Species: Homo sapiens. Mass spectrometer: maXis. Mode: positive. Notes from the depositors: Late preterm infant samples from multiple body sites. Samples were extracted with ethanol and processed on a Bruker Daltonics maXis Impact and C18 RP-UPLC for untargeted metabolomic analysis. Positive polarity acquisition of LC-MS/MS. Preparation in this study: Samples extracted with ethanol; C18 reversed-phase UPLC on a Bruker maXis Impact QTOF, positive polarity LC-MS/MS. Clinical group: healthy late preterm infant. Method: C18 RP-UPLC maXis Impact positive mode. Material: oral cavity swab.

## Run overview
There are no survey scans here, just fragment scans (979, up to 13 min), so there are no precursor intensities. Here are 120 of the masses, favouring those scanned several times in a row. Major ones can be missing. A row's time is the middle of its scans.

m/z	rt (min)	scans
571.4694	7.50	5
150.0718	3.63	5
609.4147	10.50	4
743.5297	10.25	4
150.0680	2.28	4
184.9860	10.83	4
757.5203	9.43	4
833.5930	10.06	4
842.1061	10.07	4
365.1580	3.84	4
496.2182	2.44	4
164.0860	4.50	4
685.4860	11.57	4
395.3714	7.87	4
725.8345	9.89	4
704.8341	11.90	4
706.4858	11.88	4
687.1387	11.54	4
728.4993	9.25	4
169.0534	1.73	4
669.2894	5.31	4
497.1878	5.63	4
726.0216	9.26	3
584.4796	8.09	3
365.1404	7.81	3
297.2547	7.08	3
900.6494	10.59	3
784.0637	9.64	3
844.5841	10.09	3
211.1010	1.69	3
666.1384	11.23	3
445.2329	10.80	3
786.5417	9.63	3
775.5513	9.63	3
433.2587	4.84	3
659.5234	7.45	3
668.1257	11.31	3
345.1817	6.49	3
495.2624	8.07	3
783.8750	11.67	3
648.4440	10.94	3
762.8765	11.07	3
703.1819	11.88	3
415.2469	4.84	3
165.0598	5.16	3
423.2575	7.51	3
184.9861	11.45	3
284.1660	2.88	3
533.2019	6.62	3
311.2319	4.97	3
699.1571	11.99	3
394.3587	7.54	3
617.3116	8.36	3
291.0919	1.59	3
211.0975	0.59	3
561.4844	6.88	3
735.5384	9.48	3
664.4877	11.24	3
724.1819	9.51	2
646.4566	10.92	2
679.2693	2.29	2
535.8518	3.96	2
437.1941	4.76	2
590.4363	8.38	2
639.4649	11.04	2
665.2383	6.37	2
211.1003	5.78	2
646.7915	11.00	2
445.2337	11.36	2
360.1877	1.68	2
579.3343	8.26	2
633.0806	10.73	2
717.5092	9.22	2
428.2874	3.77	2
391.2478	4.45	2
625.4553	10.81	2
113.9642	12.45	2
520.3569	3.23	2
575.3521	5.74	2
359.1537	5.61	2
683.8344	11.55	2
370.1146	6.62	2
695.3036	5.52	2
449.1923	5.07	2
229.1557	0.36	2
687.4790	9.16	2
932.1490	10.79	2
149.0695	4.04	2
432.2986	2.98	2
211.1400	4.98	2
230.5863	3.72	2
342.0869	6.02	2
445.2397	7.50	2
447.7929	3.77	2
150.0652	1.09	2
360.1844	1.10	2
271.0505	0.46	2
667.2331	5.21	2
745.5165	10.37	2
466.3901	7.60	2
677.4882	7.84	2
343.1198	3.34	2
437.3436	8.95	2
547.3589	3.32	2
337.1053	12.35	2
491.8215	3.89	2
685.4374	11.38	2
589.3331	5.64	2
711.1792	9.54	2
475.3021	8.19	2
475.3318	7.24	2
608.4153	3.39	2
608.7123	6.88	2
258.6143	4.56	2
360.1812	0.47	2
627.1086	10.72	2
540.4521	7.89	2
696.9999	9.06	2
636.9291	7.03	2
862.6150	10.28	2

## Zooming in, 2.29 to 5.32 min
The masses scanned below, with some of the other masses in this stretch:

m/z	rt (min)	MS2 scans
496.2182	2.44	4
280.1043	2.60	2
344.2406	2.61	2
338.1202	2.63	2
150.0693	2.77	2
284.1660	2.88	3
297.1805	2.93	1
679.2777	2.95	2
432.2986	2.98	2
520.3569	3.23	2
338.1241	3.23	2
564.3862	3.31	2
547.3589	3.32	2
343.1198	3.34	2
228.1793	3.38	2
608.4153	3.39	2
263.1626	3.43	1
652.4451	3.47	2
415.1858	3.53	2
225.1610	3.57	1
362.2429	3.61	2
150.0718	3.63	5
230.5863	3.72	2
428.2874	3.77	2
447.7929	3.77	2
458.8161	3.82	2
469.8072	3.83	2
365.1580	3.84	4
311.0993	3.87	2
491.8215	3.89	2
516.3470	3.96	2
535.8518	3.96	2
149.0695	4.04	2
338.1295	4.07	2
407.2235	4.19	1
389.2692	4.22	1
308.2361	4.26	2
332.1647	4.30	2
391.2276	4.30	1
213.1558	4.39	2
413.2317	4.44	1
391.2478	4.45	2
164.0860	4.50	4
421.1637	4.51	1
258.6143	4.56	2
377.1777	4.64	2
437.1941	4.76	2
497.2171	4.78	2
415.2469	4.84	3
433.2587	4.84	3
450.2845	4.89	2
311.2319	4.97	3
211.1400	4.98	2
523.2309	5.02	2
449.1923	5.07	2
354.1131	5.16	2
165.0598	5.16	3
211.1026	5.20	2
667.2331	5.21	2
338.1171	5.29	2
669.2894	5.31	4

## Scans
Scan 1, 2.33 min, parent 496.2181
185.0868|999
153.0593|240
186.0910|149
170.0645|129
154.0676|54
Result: Tentative formulas, best first: C21H38NO10S+, score 0.08.

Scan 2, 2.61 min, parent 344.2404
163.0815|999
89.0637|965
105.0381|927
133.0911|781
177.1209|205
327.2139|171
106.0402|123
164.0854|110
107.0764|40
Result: Tentative composition C18H34NO5+. The call may need more than this one scan. Some main peaks are unassigned, so the spectrum may be mixed.

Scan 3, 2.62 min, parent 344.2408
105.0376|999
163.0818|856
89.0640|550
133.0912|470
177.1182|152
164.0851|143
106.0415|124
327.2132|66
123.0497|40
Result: Tentative composition C18H34NO5+. The call may need more than this one scan. Some main peaks are unassigned, so the spectrum may be mixed.

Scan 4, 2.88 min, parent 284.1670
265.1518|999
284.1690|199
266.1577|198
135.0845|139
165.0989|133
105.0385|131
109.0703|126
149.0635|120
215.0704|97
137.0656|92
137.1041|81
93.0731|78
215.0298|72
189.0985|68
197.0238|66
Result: Tentative formulas, best first: C15H26NO2S+, score 0.24.

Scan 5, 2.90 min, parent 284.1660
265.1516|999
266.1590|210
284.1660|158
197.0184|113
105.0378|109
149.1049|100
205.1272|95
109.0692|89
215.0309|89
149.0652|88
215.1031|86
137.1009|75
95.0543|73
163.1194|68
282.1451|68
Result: Tentative formulas, best first: C15H26NO2S+, score 0.13.

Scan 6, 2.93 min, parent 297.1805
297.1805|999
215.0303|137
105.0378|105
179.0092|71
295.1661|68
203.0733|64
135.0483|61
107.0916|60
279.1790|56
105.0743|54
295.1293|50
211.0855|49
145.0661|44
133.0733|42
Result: Tentative composition C15H25N2O4+. A better scan would help confirm this.

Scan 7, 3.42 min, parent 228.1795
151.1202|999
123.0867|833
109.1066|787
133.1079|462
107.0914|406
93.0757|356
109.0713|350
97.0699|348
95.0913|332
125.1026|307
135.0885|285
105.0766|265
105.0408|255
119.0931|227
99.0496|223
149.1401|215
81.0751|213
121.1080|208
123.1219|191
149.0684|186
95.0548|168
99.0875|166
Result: Small ions: 149.1401 C5H17N4O+.

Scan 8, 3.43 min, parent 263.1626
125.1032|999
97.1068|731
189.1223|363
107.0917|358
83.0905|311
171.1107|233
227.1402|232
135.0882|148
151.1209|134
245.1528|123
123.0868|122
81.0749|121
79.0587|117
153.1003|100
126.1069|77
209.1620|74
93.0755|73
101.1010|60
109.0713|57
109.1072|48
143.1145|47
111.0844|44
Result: Tentative composition C14H24NaO3+. The call may need more than this one scan. Some main peaks are unassigned, so the spectrum may be mixed.

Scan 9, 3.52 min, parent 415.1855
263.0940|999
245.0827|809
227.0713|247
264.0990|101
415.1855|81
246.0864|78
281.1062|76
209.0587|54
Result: Tentative formulas, best first: C22H27N2O6+, score 0.19.

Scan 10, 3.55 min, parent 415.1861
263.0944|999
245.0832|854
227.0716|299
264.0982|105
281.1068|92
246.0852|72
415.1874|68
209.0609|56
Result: Tentative formulas, best first: C22H27N2O6+, score 0.36.

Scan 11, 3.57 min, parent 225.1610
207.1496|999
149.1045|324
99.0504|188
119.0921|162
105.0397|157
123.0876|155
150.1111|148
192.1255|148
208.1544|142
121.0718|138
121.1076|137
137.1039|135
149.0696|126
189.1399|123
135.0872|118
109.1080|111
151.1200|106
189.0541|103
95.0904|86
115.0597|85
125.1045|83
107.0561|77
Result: Precursor loses H2O to 207.1496, 2 H2O to 189.1399.

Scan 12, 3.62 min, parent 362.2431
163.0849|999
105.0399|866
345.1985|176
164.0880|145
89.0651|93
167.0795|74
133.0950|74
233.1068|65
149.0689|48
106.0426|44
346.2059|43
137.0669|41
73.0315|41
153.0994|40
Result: Tentative composition C20H32N3O3+. This ion alone may not settle the call. Some main peaks are unassigned, so the spectrum may be mixed.

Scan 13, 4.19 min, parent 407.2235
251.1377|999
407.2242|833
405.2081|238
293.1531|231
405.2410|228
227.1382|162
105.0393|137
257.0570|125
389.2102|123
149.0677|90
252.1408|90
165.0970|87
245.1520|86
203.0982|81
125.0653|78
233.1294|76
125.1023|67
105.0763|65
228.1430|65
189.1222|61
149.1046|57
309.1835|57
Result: Ion C18H32N4NaO5+, likely [M+Na]+ of C18H32N4O5; structure open. This ion alone may not settle the call.
Annotated peaks:
- 165.0970 C4H13N4O3+
- 189.1222 C8H17N2O3+
- 203.0982 C6H16N2NaO4+
- 293.1531 C15H21N2O4+
- 309.1835 C16H25N2O4+ (loss of C2H7N2NaO)
- 407.2242 C18H32N4NaO5+ (precursor)

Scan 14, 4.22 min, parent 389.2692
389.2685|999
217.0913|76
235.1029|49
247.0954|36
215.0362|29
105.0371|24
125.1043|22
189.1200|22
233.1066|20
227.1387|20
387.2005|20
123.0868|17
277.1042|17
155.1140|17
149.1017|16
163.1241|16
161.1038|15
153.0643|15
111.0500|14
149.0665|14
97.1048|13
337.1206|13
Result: Composition C24H37O4+; not identified further. A better scan would help confirm this.

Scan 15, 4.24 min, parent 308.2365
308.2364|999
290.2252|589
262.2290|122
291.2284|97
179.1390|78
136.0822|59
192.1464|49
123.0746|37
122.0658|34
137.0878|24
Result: Tentative formulas, best first: C17H30N3O2+, score 0.15. Precursor loses H2O to 290.2252, CH2O2 to 262.2290.

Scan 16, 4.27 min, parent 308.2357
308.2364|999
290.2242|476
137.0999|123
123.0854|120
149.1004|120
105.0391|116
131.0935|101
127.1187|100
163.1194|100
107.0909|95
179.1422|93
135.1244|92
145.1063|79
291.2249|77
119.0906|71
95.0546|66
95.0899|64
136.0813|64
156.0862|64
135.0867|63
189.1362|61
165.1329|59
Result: Tentative formulas, best first: C17H30N3O2+, score 0.11. Precursor loses H2O to 290.2242.

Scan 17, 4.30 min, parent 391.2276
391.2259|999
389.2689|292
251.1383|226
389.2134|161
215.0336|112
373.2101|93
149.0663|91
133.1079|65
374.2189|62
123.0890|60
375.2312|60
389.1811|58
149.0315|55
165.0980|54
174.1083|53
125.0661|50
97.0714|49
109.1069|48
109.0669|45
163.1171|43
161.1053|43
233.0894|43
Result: Tentative composition C20H33F2O5+. A better scan would help confirm this.

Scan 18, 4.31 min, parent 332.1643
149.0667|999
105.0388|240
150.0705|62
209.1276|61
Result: Composition C16H27ClNO4+; not identified further. A better scan would help confirm this.

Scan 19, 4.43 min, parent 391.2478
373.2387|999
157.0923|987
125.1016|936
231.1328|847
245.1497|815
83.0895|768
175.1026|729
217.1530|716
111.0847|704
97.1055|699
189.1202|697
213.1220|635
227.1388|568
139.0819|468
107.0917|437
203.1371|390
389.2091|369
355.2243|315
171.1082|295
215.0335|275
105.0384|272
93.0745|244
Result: Tentative composition C21H36NaO5+. This ion alone may not settle the call. Some main peaks are unassigned, so the spectrum may be mixed.

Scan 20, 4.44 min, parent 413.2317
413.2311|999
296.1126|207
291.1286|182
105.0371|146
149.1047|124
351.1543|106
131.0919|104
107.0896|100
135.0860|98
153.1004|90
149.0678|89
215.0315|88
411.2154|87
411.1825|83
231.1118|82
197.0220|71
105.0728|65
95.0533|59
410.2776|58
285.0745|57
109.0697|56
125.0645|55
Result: No annotation.

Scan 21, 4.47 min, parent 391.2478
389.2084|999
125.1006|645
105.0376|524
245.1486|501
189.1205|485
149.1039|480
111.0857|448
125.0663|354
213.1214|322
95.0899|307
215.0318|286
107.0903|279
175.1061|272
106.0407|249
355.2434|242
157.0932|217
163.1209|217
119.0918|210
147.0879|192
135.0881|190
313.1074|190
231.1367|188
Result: Tentative composition C21H36NaO5+. This ion alone may not settle the call. Some main peaks are unassigned, so the spectrum may be mixed.

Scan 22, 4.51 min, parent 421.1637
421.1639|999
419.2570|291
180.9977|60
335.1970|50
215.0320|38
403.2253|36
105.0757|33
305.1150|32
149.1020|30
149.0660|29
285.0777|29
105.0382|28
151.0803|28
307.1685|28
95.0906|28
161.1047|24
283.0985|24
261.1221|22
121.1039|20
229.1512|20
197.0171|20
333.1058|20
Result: Tentative composition C23H26NaO6+. This ion alone may not settle the call.

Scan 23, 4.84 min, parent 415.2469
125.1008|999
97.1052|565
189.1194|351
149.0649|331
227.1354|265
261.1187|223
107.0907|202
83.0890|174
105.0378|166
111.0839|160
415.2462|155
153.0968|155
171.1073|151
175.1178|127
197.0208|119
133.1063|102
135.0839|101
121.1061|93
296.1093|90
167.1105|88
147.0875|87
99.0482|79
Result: Tentative composition C23H36NaO5+. This ion alone may not settle the call. Some main peaks are unassigned, so the spectrum may be mixed.

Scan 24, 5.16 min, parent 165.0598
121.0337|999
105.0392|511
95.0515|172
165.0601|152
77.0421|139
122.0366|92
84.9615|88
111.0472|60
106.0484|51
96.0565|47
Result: Precursor loses C2H4O2 to 105.0392. Small ions: 106.0484 C3H8NO3+.

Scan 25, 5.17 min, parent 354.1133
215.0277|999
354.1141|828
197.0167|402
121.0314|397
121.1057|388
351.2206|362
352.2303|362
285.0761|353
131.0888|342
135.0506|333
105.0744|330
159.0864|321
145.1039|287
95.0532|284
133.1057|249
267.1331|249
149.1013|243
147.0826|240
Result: Likely metal adduct ion. A better scan would help confirm this.

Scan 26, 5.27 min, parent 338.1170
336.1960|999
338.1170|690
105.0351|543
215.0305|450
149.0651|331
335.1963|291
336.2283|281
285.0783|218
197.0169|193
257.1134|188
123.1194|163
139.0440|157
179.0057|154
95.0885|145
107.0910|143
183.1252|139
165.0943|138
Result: Tentative composition C16H15F2N5Na+. A better scan would help confirm this.

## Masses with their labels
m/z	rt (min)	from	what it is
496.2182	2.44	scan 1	not assigned
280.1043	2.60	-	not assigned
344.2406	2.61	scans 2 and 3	tentatively C18H34NO5+ (the spectrum may be mixed)
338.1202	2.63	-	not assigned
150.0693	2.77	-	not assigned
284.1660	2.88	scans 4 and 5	not assigned
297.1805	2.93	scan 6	tentatively C15H25N2O4+
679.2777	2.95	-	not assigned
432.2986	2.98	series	probably an ethoxylated polymer, in a series with steps of C2H4O
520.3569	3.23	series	probably an ethoxylated polymer, in a series with steps of C2H4O
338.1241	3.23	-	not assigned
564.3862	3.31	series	probably an ethoxylated polymer, in a series with steps of C2H4O
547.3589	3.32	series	probably an ethoxylated polymer, in a series with steps of C2H4O
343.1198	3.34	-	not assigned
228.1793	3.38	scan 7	not assigned
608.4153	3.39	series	probably an ethoxylated polymer, in a series with steps of C2H4O
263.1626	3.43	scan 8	tentatively C14H24NaO3+ (the spectrum may be mixed)
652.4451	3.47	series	probably an ethoxylated polymer, in a series with steps of C2H4O
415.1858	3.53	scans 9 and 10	not assigned
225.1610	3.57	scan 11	not assigned
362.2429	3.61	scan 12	tentatively C20H32N3O3+ (the spectrum may be mixed)
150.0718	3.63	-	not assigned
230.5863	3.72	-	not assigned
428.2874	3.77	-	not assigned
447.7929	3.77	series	probably an ethoxylated polymer, in a series with steps of C2H4O
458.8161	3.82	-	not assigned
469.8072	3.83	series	probably an ethoxylated polymer, in a series with steps of C2H4O
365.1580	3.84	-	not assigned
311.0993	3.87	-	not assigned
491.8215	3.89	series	probably an ethoxylated polymer, in a series with steps of C2H4O
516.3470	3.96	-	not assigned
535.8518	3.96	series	probably an ethoxylated polymer, in a series with steps of C2H4O
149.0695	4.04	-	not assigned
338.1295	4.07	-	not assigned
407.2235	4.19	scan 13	probably C18H32N4O5 [M+Na]+
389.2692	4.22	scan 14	probably C24H37O4+
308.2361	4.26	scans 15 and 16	not assigned
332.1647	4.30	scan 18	probably C16H27ClNO4+
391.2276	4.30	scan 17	tentatively C20H33F2O5+
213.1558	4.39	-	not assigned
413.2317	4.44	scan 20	not assigned
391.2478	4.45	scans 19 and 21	tentatively C21H36NaO5+ (the spectrum may be mixed)
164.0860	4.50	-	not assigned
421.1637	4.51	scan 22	tentatively C23H26NaO6+
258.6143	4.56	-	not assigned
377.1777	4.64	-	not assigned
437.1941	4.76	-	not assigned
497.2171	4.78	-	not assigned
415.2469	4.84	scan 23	tentatively C23H36NaO5+ (the spectrum may be mixed)
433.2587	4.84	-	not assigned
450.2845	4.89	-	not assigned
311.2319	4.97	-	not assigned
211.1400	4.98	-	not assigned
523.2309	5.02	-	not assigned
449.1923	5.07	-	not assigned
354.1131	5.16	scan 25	probably a metal adduct ion
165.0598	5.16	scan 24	not assigned
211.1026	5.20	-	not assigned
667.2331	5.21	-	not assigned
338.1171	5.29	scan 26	tentatively C16H15F2N5Na+
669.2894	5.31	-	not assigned